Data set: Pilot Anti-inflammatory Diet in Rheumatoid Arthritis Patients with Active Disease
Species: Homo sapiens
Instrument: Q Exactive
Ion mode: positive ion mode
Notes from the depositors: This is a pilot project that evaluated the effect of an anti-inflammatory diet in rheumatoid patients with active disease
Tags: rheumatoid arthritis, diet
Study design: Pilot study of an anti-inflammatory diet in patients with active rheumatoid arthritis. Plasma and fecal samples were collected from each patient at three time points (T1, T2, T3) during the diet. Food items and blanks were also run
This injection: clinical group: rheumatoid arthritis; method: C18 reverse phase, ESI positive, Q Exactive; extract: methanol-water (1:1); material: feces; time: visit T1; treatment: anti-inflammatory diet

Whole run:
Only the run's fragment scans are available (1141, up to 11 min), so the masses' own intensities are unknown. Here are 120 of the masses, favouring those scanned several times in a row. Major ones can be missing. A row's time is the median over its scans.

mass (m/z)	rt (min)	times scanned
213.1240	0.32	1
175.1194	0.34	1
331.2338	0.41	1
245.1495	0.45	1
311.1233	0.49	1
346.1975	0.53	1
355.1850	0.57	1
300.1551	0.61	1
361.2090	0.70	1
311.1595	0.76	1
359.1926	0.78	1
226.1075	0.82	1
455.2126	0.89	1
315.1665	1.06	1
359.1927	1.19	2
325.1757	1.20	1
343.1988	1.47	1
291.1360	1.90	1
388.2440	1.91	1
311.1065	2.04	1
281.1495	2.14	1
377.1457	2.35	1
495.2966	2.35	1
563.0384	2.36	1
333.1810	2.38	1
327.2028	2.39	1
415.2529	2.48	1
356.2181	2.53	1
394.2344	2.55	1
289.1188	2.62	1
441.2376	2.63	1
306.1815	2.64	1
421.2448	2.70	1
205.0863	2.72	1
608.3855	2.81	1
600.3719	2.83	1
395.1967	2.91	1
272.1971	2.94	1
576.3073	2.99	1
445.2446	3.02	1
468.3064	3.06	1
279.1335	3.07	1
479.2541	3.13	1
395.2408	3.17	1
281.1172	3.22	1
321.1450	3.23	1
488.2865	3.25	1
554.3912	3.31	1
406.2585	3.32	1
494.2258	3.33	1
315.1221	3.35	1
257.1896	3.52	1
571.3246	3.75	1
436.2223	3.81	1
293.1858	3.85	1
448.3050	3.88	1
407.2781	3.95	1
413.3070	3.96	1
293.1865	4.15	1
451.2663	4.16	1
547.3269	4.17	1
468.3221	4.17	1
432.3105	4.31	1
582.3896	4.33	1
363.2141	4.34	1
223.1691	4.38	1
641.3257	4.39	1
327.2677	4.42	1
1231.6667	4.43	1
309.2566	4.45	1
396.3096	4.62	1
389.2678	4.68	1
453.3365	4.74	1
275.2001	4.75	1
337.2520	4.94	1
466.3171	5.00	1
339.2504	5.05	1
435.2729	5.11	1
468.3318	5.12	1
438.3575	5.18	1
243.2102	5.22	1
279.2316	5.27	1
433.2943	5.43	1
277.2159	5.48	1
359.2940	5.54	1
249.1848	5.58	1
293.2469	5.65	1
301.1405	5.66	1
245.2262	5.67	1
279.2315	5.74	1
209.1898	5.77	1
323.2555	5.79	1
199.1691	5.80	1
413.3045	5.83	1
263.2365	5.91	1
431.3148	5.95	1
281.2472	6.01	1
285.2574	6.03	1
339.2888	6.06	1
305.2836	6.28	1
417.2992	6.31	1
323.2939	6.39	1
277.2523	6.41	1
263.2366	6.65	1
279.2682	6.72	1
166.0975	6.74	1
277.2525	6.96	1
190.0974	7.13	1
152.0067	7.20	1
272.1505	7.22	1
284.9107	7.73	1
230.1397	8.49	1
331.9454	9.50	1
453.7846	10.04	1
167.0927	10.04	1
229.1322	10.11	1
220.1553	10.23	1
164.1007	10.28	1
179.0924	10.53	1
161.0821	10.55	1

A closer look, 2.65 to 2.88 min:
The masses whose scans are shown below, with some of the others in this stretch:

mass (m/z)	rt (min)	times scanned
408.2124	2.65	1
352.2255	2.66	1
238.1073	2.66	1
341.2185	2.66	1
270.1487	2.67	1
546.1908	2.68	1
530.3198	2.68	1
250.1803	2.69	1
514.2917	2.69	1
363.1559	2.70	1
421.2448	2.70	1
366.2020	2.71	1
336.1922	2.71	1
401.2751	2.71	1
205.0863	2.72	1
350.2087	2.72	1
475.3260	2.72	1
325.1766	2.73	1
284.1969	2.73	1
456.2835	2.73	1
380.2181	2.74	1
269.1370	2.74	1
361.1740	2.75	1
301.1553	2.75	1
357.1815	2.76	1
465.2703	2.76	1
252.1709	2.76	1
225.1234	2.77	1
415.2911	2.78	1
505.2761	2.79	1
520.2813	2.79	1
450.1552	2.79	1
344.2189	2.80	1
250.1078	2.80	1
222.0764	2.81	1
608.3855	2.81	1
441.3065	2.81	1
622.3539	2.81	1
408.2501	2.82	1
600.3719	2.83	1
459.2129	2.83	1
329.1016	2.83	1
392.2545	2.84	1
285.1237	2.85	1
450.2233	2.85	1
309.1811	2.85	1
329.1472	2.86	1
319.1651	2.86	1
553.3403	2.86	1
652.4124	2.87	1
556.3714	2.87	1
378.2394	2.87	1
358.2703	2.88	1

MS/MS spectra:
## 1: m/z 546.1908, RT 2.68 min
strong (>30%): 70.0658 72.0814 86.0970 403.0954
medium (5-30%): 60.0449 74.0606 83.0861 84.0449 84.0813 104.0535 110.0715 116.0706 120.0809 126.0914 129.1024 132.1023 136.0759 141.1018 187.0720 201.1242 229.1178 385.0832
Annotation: Fragments with one fitting formula: 136.0759 C8H10NO+, 132.1023 C6H14NO2+, 129.1024 C6H13N2O+, 126.0914 C7H12NO+, 120.0809 C8H10N+, 116.0706 C5H10NO2+, 110.0715 C5H8N3+, 86.0970 C5H12N+, 84.0813 C5H10N+, 84.0449 C4H6NO+, 83.0861 C6H11+, 74.0606 C3H8NO+, 72.0814 C4H10N+, 70.0658 C4H8N+, 60.0449 C2H6NO+. Commonly read as 136.0759 (tyrosine immonium), 120.0809 (phenylalanine immonium), 110.0715 (histidine immonium), though other structures fit.

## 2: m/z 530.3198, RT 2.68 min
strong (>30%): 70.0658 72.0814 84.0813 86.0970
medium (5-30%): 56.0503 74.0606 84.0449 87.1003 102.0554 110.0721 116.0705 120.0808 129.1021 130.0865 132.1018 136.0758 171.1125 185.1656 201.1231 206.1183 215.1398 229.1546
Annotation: Ion formula probably C24H44N5O8+. This scan alone may not settle the call. (p = 0.69).
Assigned peaks: m/z 56.0503 C3H6N+; m/z 70.0658 C4H8N+; m/z 72.0814 C4H10N+; m/z 74.0606 C3H8NO+; m/z 84.0449 C4H6NO+; m/z 84.0813 C5H10N+; m/z 86.0970 C5H12N+; m/z 102.0554 C4H8NO2+; m/z 110.0721 C5H8N3+; m/z 116.0705 C5H10NO2+; m/z 120.0808 C8H10N+; m/z 129.1021 C6H13N2O+; m/z 130.0865 C6H12NO2+; m/z 132.1018 C6H14NO2+; m/z 136.0758 C8H10NO+; m/z 171.1125 C8H15N2O2+; m/z 185.1656 C10H21N2O+; m/z 201.1231 C9H17N2O3+; m/z 206.1183 C12H16NO2+; m/z 215.1398 C10H19N2O3+; m/z 229.1546 C11H21N2O3+

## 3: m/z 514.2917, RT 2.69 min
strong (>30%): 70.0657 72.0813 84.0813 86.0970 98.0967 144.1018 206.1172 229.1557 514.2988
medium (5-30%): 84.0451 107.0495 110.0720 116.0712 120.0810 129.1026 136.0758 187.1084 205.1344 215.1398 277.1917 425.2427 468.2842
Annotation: Formula candidates: C28H40N3O6+ 0.27. Fragments with one fitting formula: 136.0758 C8H10NO+, 129.1026 C6H13N2O+, 120.0810 C8H10N+, 116.0712 C5H10NO2+, 107.0495 C7H7O+, 98.0967 C6H12N+, 86.0970 C5H12N+, 84.0813 C5H10N+, 84.0451 C4H6NO+, 72.0813 C4H10N+, 70.0657 C4H8N+. Commonly read as 136.0758 (tyrosine immonium), 86.0970 (leucine or isoleucine immonium), 84.0813 (lysine or pipecolate immonium), though other structures fit.

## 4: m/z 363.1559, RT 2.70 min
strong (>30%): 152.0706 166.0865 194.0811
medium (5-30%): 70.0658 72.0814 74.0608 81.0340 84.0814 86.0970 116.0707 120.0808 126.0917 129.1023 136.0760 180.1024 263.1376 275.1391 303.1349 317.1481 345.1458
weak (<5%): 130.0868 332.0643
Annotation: C18H23N2O6+; most likely C18H22N2O6 as [M+H]+. No structure assigned. (p = 0.78).
Assigned peaks: m/z 70.0658 C4H8N+; m/z 72.0814 C4H10N+; m/z 74.0608 C3H8NO+; m/z 81.0340 C5H5O+; m/z 84.0814 C5H10N+; m/z 86.0970 C5H12N+; m/z 116.0707 C5H10NO2+; m/z 120.0808 C8H10N+; m/z 126.0917 C7H12NO+; m/z 129.1023 C6H13N2O+; m/z 130.0868 C6H12NO2+; m/z 136.0760 C8H10NO+; m/z 152.0706 C8H10NO2+; m/z 166.0865 C9H12NO2+ loss of C9H11NO4; m/z 180.1024 C10H14NO2+ loss of C8H9NO4; m/z 194.0811 C10H12NO3+ loss of C8H11NO3; m/z 275.1391 C15H19N2O3+ loss of C3H4O3; m/z 303.1349 C16H19N2O4+ loss of C2H4O2; m/z 345.1458 C18H21N2O5+ loss of H2O

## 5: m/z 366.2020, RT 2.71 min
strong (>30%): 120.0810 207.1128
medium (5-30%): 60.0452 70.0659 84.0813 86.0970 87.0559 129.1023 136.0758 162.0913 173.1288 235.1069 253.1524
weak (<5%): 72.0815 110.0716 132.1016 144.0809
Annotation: C18H28N3O5+; most likely C18H27N3O5 as [M+H]+. No structure assigned. (p = 0.97).
Ranked candidates for C18H27N3O5 [M+H]+: Ser-Phe-Leu, CC(C)CC(NC(=O)C(Cc1ccccc1)NC(=O)C(N)CO)C(=O)O (0.20); Ser-Phe-Ile, CCC(C)C(NC(=O)C(Cc1ccccc1)NC(=O)C(N)CO)C(=O)O (0.14); other (0.66)
Assigned peaks: m/z 60.0452 C2H6NO+; m/z 70.0659 C4H8N+; m/z 72.0815 C4H10N+; m/z 84.0813 C5H10N+; m/z 86.0970 C5H12N+; m/z 87.0559 C3H7N2O+; m/z 110.0716 C5H8N3+; m/z 120.0810 C8H10N+; m/z 129.1023 C6H13N2O+; m/z 136.0758 C8H10NO+; m/z 144.0809 C10H10N+; m/z 162.0913 C10H12NO+; m/z 173.1288 C8H17N2O2+ loss of C10H11NO3; m/z 207.1128 C11H15N2O2+ loss of C7H13NO3

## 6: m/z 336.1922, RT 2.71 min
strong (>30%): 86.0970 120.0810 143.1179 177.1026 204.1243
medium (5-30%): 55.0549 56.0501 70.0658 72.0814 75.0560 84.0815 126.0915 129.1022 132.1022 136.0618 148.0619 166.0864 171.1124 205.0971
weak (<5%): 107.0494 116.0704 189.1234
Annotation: [M+H]+ of C17H25N3O4; a weak lead is Gly-Leu-Phe, CC(C)CC(NC(=O)CN)C(=O)NC(Cc1ccccc1)C(=O)O or something close to it. (p = 0.51).
Ranked candidates for C17H25N3O4 [M+H]+: Gly-Leu-Phe, CC(C)CC(NC(=O)CN)C(=O)NC(Cc1ccccc1)C(=O)O (0.29); Gly-Phe-Leu, CC(C)CC(NC(=O)C(Cc1ccccc1)NC(=O)CN)C(=O)O (0.05); Gly-Phe-Ile, CCC(C)C(NC(=O)C(Cc1ccccc1)NC(=O)CN)C(=O)O (0.05); Gly-Ile-Phe, CCC(C)C(NC(=O)CN)C(=O)NC(Cc1ccccc1)C(=O)O (0.05); other (0.56)
Assigned peaks: m/z 55.0549 C4H7+; m/z 56.0501 C3H6N+; m/z 70.0658 C4H8N+; m/z 72.0814 C4H10N+; m/z 75.0560 C2H7N2O+; m/z 84.0815 C5H10N+; m/z 86.0970 C5H12N+; m/z 107.0494 C7H7O+; m/z 116.0704 C5H10NO2+; m/z 120.0810 C8H10N+; m/z 126.0915 C7H12NO+; m/z 129.1022 C6H13N2O+; m/z 132.1022 C6H14NO2+; m/z 143.1179 C7H15N2O+ loss of C10H11NO3; m/z 166.0864 C9H12NO2+ loss of C8H14N2O2; m/z 171.1124 C8H15N2O2+ loss of C9H11NO2; m/z 177.1026 C10H13N2O+ loss of C7H13NO3; m/z 189.1234 C8H17N2O3+ loss of C9H9NO; m/z 204.1243 C9H18NO4+ loss of C8H8N2; m/z 205.0971 C11H13N2O2+ loss of C6H13NO2

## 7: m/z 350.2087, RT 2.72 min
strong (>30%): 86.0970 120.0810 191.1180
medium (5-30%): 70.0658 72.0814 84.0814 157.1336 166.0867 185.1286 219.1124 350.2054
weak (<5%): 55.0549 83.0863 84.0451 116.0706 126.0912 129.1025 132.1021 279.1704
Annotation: C18H28N3O4+; most likely C18H27N3O4 as [M+H]+. No structure assigned. (p = 0.98).
Ranked candidates for C18H27N3O4 [M+H]+: Ala-Phe-Leu, CC(C)CC(NC(=O)C(Cc1ccccc1)NC(=O)C(C)N)C(=O)O (0.16); Ala-Phe-Ile, CCC(C)C(NC(=O)C(Cc1ccccc1)NC(=O)C(C)N)C(=O)O (0.12); other (0.72)
Assigned peaks: m/z 70.0658 C4H8N+; m/z 72.0814 C4H10N+; m/z 84.0451 C4H6NO+; m/z 84.0814 C5H10N+; m/z 86.0970 C5H12N+; m/z 116.0706 C5H10NO2+; m/z 120.0810 C8H10N+; m/z 126.0912 C7H12NO+; m/z 129.1025 C6H13N2O+; m/z 132.1021 C6H14NO2+; m/z 157.1336 C8H17N2O+ loss of C10H11NO3; m/z 166.0867 C9H12NO2+ loss of C9H16N2O2; m/z 185.1286 C9H17N2O2+ loss of C9H11NO2; m/z 191.1180 C11H15N2O+ loss of C7H13NO3; m/z 219.1124 C12H15N2O2+ loss of C6H13NO2; m/z 279.1704 C15H23N2O3+ loss of C3H5NO; m/z 350.2054 C18H28N3O4+ (precursor)

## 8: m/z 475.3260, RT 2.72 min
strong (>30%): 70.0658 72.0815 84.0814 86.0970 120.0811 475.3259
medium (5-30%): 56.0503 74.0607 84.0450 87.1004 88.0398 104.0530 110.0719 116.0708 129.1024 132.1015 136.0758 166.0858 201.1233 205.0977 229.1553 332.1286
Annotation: Fragments with one fitting formula: 136.0758 C8H10NO+, 129.1024 C6H13N2O+, 120.0811 C8H10N+, 116.0708 C5H10NO2+, 88.0398 C3H6NO2+, 86.0970 C5H12N+, 84.0814 C5H10N+, 84.0450 C4H6NO+, 74.0607 C3H8NO+, 72.0815 C4H10N+, 70.0658 C4H8N+, 56.0503 C3H6N+. Commonly read as 136.0758 (tyrosine immonium), 120.0811 (phenylalanine immonium), 86.0970 (leucine or isoleucine immonium), though other structures fit.

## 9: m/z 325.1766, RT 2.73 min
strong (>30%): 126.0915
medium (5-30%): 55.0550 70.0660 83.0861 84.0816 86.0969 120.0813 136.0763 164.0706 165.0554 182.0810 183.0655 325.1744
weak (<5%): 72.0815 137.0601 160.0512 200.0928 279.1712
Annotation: Ion formula probably C16H25N2O5+. (p = 0.58).
Assigned peaks: m/z 55.0550 C4H7+; m/z 70.0660 C4H8N+; m/z 83.0861 C6H11+; m/z 84.0816 C5H10N+; m/z 86.0969 C5H12N+; m/z 120.0813 C8H10N+; m/z 126.0915 C7H12NO+ loss of C9H13NO4; m/z 136.0763 C8H10NO+ loss of C8H15NO4; m/z 164.0706 C9H10NO2+ loss of C7H15NO3; m/z 165.0554 C9H9O3+ loss of C7H16N2O2; m/z 182.0810 C9H12NO3+ loss of C7H13NO2; m/z 183.0655 C9H11O4+ loss of C7H14N2O; m/z 200.0928 C9H14NO4+ loss of C7H11NO; m/z 325.1744 C16H25N2O5+ (precursor)

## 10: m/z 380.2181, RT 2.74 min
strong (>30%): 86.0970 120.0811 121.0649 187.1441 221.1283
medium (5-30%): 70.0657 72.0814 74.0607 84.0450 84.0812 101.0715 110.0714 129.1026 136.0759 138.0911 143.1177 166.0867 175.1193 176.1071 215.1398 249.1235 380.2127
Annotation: C19H30N3O5+; most likely C19H29N3O5 as [M+H]+. No structure assigned. (p = 0.96).
Ranked candidates for C19H29N3O5 [M+H]+: Thr-Phe-Ile, CCC(C)C(NC(=O)C(Cc1ccccc1)NC(=O)C(N)C(C)O)C(=O)O (0.16); Thr-Phe-Leu, CC(C)CC(NC(=O)C(Cc1ccccc1)NC(=O)C(N)C(C)O)C(=O)O (0.05); other (0.79)
Assigned peaks: m/z 70.0657 C4H8N+; m/z 72.0814 C4H10N+; m/z 74.0607 C3H8NO+; m/z 84.0450 C4H6NO+; m/z 84.0812 C5H10N+; m/z 86.0970 C5H12N+; m/z 101.0715 C4H9N2O+; m/z 110.0714 C5H8N3+; m/z 120.0811 C8H10N+; m/z 121.0649 C8H9O+; m/z 129.1026 C6H13N2O+; m/z 136.0759 C8H10NO+; m/z 138.0911 C8H12NO+; m/z 143.1177 C7H15N2O+; m/z 166.0867 C9H12NO2+; m/z 176.1071 C11H14NO+; m/z 187.1441 C9H19N2O2+ loss of C10H11NO3; m/z 215.1398 C10H19N2O3+ loss of C9H11NO2; m/z 221.1283 C12H17N2O2+ loss of C7H13NO3; m/z 249.1235 C13H17N2O3+ loss of C6H13NO2

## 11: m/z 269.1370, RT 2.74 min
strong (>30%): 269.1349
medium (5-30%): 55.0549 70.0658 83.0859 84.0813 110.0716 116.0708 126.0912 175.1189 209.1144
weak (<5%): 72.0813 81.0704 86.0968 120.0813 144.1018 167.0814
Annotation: Fragments with one fitting formula: 120.0813 C8H10N+, 116.0708 C5H10NO2+, 110.0716 C5H8N3+, 86.0968 C5H12N+, 84.0813 C5H10N+, 83.0859 C6H11+, 81.0704 C6H9+, 72.0813 C4H10N+, 70.0658 C4H8N+, 55.0549 C4H7+. Commonly read as 120.0813 (phenylalanine immonium), 110.0716 (histidine immonium), 86.0968 (leucine or isoleucine immonium), though other structures fit.

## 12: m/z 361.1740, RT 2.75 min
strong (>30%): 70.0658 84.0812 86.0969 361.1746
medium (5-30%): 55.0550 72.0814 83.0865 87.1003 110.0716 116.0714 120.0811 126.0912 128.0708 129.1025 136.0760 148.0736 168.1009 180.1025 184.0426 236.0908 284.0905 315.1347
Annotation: Fragments with one fitting formula: 136.0760 C8H10NO+, 129.1025 C6H13N2O+, 128.0708 C6H10NO2+, 120.0811 C8H10N+, 116.0714 C5H10NO2+, 110.0716 C5H8N3+, 86.0969 C5H12N+, 84.0812 C5H10N+, 72.0814 C4H10N+, 70.0658 C4H8N+, 55.0550 C4H7+. Commonly read as 120.0811 (phenylalanine immonium), 110.0716 (histidine immonium), 86.0969 (leucine or isoleucine immonium), though other structures fit.

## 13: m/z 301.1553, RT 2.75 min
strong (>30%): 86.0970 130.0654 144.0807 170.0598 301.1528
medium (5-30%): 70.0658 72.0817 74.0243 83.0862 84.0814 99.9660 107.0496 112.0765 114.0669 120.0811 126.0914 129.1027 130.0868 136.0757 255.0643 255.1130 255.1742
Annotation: Formula candidates: C17H21N2O3+ 0.19. Mass differences fit C2H6O to 255.1130. Fragments with one fitting formula: 144.0807 C10H10N+, 136.0757 C8H10NO+, 130.0868 C6H12NO2+, 130.0654 C9H8N+, 129.1027 C6H13N2O+, 126.0914 C7H12NO+, 120.0811 C8H10N+, 112.0765 C6H10NO+, 107.0496 C7H7O+, 86.0970 C5H12N+, 84.0814 C5H10N+, 83.0862 C6H11+, 74.0243 C2H4NO2+, 70.0658 C4H8N+. Commonly read as 130.0654 (indole methylene), 86.0970 (leucine or isoleucine immonium), 84.0814 (lysine or pipecolate immonium), though other structures fit.

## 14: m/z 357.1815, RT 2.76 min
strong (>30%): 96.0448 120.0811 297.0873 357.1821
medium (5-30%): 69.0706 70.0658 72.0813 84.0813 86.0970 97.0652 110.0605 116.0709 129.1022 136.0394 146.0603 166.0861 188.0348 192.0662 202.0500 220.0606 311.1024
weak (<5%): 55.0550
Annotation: C20H25N2O4+; most likely C20H24N2O4 as [M+H]+. No structure assigned. (p = 0.82).
Assigned peaks: m/z 55.0550 C4H7+; m/z 69.0706 C5H9+; m/z 70.0658 C4H8N+; m/z 72.0813 C4H10N+; m/z 84.0813 C5H10N+; m/z 86.0970 C5H12N+; m/z 96.0448 C5H6NO+; m/z 97.0652 C6H9O+; m/z 110.0605 C6H8NO+; m/z 116.0709 C5H10NO2+; m/z 120.0811 C8H10N+; m/z 129.1022 C6H13N2O+; m/z 136.0394 C7H6NO2+; m/z 146.0603 C9H8NO+; m/z 166.0861 C9H12NO2+ loss of C11H13NO2; m/z 188.0348 C10H6NO3+ loss of C10H19NO; m/z 192.0662 C10H10NO3+ loss of C10H15NO; m/z 202.0500 C11H8NO3+ loss of C9H17NO; m/z 220.0606 C11H10NO4+ loss of C9H15N; m/z 357.1821 C20H25N2O4+ (precursor)

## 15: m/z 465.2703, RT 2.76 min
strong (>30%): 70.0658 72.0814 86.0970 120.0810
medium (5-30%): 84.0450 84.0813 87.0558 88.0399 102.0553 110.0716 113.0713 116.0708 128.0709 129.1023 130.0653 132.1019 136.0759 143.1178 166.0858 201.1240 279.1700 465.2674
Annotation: Ion formula probably C23H37N4O6+. (p = 0.71).
Assigned peaks: m/z 70.0658 C4H8N+; m/z 72.0814 C4H10N+; m/z 84.0450 C4H6NO+; m/z 84.0813 C5H10N+; m/z 86.0970 C5H12N+; m/z 87.0558 C3H7N2O+; m/z 88.0399 C3H6NO2+; m/z 102.0553 C4H8NO2+; m/z 110.0716 C5H8N3+; m/z 113.0713 C5H9N2O+; m/z 116.0708 C5H10NO2+; m/z 120.0810 C8H10N+; m/z 128.0709 C6H10NO2+; m/z 129.1023 C6H13N2O+; m/z 130.0653 C9H8N+; m/z 132.1019 C6H14NO2+; m/z 136.0759 C8H10NO+; m/z 143.1178 C7H15N2O+; m/z 166.0858 C9H12NO2+; m/z 201.1240 C9H17N2O3+; m/z 279.1700 C15H23N2O3+ loss of C8H14N2O3; m/z 465.2674 C23H37N4O6+ (precursor)

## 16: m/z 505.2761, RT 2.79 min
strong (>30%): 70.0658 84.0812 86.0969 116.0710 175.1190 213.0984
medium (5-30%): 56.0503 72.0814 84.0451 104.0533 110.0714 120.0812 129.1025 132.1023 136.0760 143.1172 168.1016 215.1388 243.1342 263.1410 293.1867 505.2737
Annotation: Fragments with one fitting formula: 136.0760 C8H10NO+, 132.1023 C6H14NO2+, 129.1025 C6H13N2O+, 120.0812 C8H10N+, 116.0710 C5H10NO2+, 110.0714 C5H8N3+, 86.0969 C5H12N+, 84.0812 C5H10N+, 84.0451 C4H6NO+, 72.0814 C4H10N+, 70.0658 C4H8N+, 56.0503 C3H6N+. Commonly read as 136.0760 (tyrosine immonium), 120.0812 (phenylalanine immonium), 86.0969 (leucine or isoleucine immonium), though other structures fit.

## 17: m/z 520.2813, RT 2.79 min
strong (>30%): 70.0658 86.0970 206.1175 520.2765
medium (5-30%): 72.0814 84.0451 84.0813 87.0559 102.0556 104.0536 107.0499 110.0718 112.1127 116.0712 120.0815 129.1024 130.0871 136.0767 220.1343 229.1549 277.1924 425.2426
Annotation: Fragments with one fitting formula: 130.0871 C6H12NO2+, 129.1024 C6H13N2O+, 120.0815 C8H10N+, 116.0712 C5H10NO2+, 112.1127 C7H14N+, 107.0499 C7H7O+, 102.0556 C4H8NO2+, 87.0559 C3H7N2O+, 86.0970 C5H12N+, 84.0813 C5H10N+, 84.0451 C4H6NO+, 72.0814 C4H10N+, 70.0658 C4H8N+. Commonly read as 120.0815 (phenylalanine immonium), 86.0970 (leucine or isoleucine immonium), 84.0813 (lysine or pipecolate immonium), though other structures fit.

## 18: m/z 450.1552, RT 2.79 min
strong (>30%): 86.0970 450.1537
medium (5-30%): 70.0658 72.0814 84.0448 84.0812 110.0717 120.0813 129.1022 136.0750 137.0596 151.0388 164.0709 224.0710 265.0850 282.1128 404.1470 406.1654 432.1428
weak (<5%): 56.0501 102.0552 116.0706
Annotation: C25H24NO7+; most likely C25H23NO7 as [M+H]+. No structure assigned. This scan alone may not settle the call. (p = 0.77).
Assigned peaks: m/z 56.0501 C3H6N+; m/z 70.0658 C4H8N+; m/z 72.0814 C4H10N+; m/z 84.0448 C4H6NO+; m/z 84.0812 C5H10N+; m/z 86.0970 C5H12N+; m/z 102.0552 C4H8NO2+; m/z 116.0706 C5H10NO2+; m/z 120.0813 C8H10N+; m/z 136.0750 C8H10NO+; m/z 137.0596 C8H9O2+; m/z 151.0388 C8H7O3+; m/z 164.0709 C9H10NO2+; m/z 224.0710 C14H10NO2+; m/z 282.1128 C17H16NO3+ loss of C8H8O4; m/z 406.1654 C24H24NO5+ loss of CO2; m/z 450.1537 C25H24NO7+ (precursor)

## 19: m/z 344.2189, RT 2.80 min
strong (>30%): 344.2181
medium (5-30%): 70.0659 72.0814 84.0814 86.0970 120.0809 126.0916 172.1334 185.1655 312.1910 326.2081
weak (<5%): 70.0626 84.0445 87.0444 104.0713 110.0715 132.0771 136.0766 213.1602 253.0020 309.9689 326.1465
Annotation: Ion formula probably C16H30N3O5+. This scan alone may not settle the call. (p = 0.75).
Assigned peaks: m/z 70.0659 C4H8N+; m/z 72.0814 C4H10N+; m/z 84.0445 C4H6NO+; m/z 84.0814 C5H10N+; m/z 86.0970 C5H12N+; m/z 87.0444 C4H7O2+; m/z 104.0713 C4H10NO2+; m/z 110.0715 C5H8N3+; m/z 120.0809 C8H10N+; m/z 126.0916 C7H12NO+; m/z 132.0771 C4H10N3O2+; m/z 136.0766 C8H10NO+; m/z 172.1334 C9H18NO2+ loss of C7H12N2O3; m/z 185.1655 C10H21N2O+ loss of C6H9NO4; m/z 213.1602 C11H21N2O2+ loss of C5H9NO3; m/z 312.1910 C15H26N3O4+ loss of CH4O; m/z 326.2081 C16H28N3O4+ loss of H2O; m/z 344.2181 C16H30N3O5+ (precursor)

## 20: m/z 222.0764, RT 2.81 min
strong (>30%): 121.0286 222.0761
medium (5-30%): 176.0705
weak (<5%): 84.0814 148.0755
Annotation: C11H12NO4+; most likely C11H11NO4 as [M+H]+. No structure assigned. (p = 0.98).
Ranked candidates for C11H11NO4 [M+H]+: Vulnibactin 2, CC1OC(c2ccccc2O)=NC1C(=O)O (0.22); CC1(C(=O)O)COC(c2ccccc2O)=N1 (0.22); other (0.56)
Assigned peaks: m/z 121.0286 C7H5O2+ loss of C4H7NO2; m/z 148.0755 C9H10NO+ loss of C2H2O3; m/z 176.0705 C10H10NO2+ loss of CH2O2; m/z 222.0761 C11H12NO4+ (precursor)

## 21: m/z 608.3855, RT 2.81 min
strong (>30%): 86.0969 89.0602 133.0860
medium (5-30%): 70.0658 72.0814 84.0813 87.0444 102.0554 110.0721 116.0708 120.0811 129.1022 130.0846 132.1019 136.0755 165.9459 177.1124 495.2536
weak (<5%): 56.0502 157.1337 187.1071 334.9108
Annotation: Ion formula probably C26H58NO14+. (p = 0.78).
Assigned peaks: m/z 87.0444 C4H7O2+; m/z 89.0602 C4H9O2+; m/z 133.0860 C6H13O3+; m/z 177.1124 C8H17O4+

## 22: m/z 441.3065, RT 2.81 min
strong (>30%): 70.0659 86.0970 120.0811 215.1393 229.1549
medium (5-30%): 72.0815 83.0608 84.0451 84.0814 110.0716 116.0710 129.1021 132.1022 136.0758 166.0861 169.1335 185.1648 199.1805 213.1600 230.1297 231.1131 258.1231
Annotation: C22H41N4O5+; most likely C22H40N4O5 as [M+H]+. No structure assigned. (p = 0.97).
Assigned peaks: m/z 70.0659 C4H8N+; m/z 72.0815 C4H10N+; m/z 83.0608 C4H7N2+; m/z 84.0451 C4H6NO+; m/z 84.0814 C5H10N+; m/z 86.0970 C5H12N+; m/z 110.0716 C5H8N3+; m/z 116.0710 C5H10NO2+; m/z 120.0811 C8H10N+; m/z 129.1021 C6H13N2O+; m/z 132.1022 C6H14NO2+; m/z 136.0758 C8H10NO+; m/z 166.0861 C9H12NO2+; m/z 169.1335 C9H17N2O+; m/z 185.1648 C10H21N2O+; m/z 199.1805 C11H23N2O+; m/z 213.1600 C11H21N2O2+; m/z 215.1393 C10H19N2O3+; m/z 229.1549 C11H21N2O3+; m/z 230.1297 C13H16N3O+; m/z 231.1131 C13H15N2O2+

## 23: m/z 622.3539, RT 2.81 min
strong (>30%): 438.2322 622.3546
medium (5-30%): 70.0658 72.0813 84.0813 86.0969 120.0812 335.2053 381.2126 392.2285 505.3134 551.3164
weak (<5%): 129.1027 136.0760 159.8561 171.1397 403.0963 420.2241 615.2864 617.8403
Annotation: C27H49N7NaO8+; most likely C27H49N7O8 as [M+Na]+. No structure assigned. This ion alone may not settle the call. (p = 0.86).
Assigned peaks: m/z 70.0658 C4H8N+; m/z 72.0813 C4H10N+; m/z 84.0813 C5H10N+; m/z 86.0969 C5H12N+; m/z 120.0812 C8H10N+; m/z 129.1027 C6H13N2O+; m/z 136.0760 C8H10NO+; m/z 551.3164 C24H44N6NaO7+ loss of C3H5NO; m/z 622.3546 C27H49N7NaO8+ (precursor)

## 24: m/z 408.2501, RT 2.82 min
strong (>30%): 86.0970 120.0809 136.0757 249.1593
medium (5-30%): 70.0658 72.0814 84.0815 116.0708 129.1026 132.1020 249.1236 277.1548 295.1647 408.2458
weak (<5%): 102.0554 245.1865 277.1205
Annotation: [M+H]+ of C21H33N3O5; a weak lead is Tyr-Leu-Ile, CCC(C)C(NC(=O)C(CC(C)C)NC(=O)C(N)Cc1ccc(O)cc1)C(=O)O or something close to it. (p = 0.52).
Assigned peaks: m/z 70.0658 C4H8N+; m/z 72.0814 C4H10N+; m/z 84.0815 C5H10N+; m/z 86.0970 C5H12N+; m/z 116.0708 C5H10NO2+; m/z 120.0809 C8H10N+; m/z 129.1026 C6H13N2O+; m/z 132.1020 C6H14NO2+; m/z 136.0757 C8H10NO+; m/z 249.1236 C13H17N2O3+ loss of C8H17NO2; m/z 249.1593 C14H21N2O2+ loss of C7H13NO3; m/z 277.1548 C15H21N2O3+ loss of C6H13NO2; m/z 295.1647 C15H23N2O4+ loss of C6H11NO; m/z 408.2458 C21H34N3O5+ (precursor)

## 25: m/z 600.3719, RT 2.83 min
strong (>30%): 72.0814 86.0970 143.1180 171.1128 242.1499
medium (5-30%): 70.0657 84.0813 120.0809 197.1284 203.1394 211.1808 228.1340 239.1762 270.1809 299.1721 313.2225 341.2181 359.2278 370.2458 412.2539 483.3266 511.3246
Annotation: Comes out with scan 23, and together they fit one molecule, C27H49N7O8, as [M+Na]+ there and [M+H]+ here. So this ion is probably C27H50N7O8+.
Assigned peaks: m/z 70.0657 C4H8N+; m/z 72.0814 C4H10N+; m/z 84.0813 C5H10N+; m/z 86.0970 C5H12N+; m/z 120.0809 C8H10N+; m/z 143.1180 C7H15N2O+; m/z 171.1128 C8H15N2O2+; m/z 197.1284 C10H17N2O2+; m/z 203.1394 C9H19N2O3+; m/z 211.1808 C12H23N2O+; m/z 228.1340 C10H18N3O3+; m/z 239.1762 C13H23N2O2+; m/z 242.1499 C11H20N3O3+; m/z 270.1809 C13H24N3O3+; m/z 299.1721 C13H23N4O4+; m/z 370.2458 C17H32N5O4+; m/z 511.3246 C24H43N6O6+ loss of C3H7NO2

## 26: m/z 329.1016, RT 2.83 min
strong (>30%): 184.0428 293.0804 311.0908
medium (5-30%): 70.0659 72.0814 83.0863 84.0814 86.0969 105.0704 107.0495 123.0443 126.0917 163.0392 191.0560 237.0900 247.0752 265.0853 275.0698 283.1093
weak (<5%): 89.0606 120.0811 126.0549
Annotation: Mass differences fit H2O to 311.0908, 2 H2O to 293.0804, 3 H2O to 275.0698, CH2O2 + H2O to 265.0853. Fragments with one fitting formula: 126.0917 C7H12NO+, 123.0443 C7H7O2+, 107.0495 C7H7O+, 105.0704 C8H9+, 86.0969 C5H12N+, 84.0814 C5H10N+, 83.0863 C6H11+, 72.0814 C4H10N+, 70.0659 C4H8N+. Commonly read as 86.0969 (leucine or isoleucine immonium), 70.0659 (proline immonium), though other structures fit.

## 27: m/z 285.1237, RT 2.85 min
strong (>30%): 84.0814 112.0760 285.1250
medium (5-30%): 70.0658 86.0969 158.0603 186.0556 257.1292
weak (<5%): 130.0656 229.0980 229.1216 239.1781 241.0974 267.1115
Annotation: Best formula C16H16N2O3 as [M+H]+; not identified further.
Assigned peaks: m/z 70.0658 C4H8N+; m/z 84.0814 C5H10N+; m/z 112.0760 C6H10NO+ loss of C10H7NO2; m/z 130.0656 C9H8N+ loss of C7H9NO3; m/z 158.0603 C10H8NO+ loss of C6H9NO2; m/z 186.0556 C11H8NO2+ loss of C5H9NO; m/z 241.0974 C14H13N2O2+ loss of C2H4O; m/z 257.1292 C15H17N2O2+ loss of CO; m/z 285.1250 C16H17N2O3+ (precursor)

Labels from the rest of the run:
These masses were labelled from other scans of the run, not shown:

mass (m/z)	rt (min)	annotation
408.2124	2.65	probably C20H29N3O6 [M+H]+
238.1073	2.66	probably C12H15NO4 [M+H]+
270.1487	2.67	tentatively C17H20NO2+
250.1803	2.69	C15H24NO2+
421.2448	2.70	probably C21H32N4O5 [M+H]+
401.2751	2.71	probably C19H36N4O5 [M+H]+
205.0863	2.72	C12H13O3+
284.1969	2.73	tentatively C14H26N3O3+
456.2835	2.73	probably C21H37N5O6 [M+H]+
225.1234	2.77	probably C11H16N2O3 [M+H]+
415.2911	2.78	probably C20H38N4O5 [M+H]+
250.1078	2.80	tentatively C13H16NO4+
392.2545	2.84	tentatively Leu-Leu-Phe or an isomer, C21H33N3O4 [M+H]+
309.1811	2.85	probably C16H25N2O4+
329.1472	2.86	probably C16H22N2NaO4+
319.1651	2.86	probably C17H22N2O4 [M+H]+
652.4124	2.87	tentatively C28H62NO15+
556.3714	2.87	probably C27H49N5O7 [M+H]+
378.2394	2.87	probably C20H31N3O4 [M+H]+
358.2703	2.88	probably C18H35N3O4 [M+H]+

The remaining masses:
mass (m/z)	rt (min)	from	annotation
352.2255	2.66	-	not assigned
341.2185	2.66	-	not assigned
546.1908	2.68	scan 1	not assigned
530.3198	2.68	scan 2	tentatively C24H44N5O8+
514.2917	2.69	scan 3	not assigned
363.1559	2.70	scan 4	probably C18H22N2O6 [M+H]+
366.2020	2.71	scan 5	probably C18H27N3O5 [M+H]+
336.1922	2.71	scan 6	tentatively Gly-Leu-Phe or an isomer, C17H25N3O4 [M+H]+
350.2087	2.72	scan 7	probably C18H27N3O4 [M+H]+
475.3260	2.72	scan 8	not assigned
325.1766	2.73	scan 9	tentatively C16H25N2O5+
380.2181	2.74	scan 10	probably C19H29N3O5 [M+H]+
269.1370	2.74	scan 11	not assigned
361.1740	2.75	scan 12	not assigned
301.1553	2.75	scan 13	not assigned
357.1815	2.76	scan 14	probably C20H24N2O4 [M+H]+
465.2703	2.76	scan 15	tentatively C23H37N4O6+
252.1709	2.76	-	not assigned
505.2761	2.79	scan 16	not assigned
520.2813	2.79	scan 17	not assigned
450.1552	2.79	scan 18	probably C25H23NO7 [M+H]+
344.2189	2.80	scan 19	tentatively C16H30N3O5+
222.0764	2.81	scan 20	probably C11H11NO4 [M+H]+
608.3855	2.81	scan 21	tentatively C26H58NO14+
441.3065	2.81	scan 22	probably C22H40N4O5 [M+H]+
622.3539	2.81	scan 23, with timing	probably [M+Na]+ of the molecule that gives 600.3719 (C27H49N7O8)
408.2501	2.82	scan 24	tentatively Tyr-Leu-Ile or an isomer, C21H33N3O5 [M+H]+
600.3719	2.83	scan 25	probably C27H49N7O8 [M+H]+
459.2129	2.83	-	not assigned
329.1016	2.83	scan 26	not assigned
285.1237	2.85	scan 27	probably C16H16N2O3 [M+H]+
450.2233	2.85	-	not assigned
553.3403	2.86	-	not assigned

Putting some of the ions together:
- At 2.83 min, 2 masses probably come from one molecule, C27H49N7O8: 600.3719 [M+H]+ and 622.3539 [M+Na]+.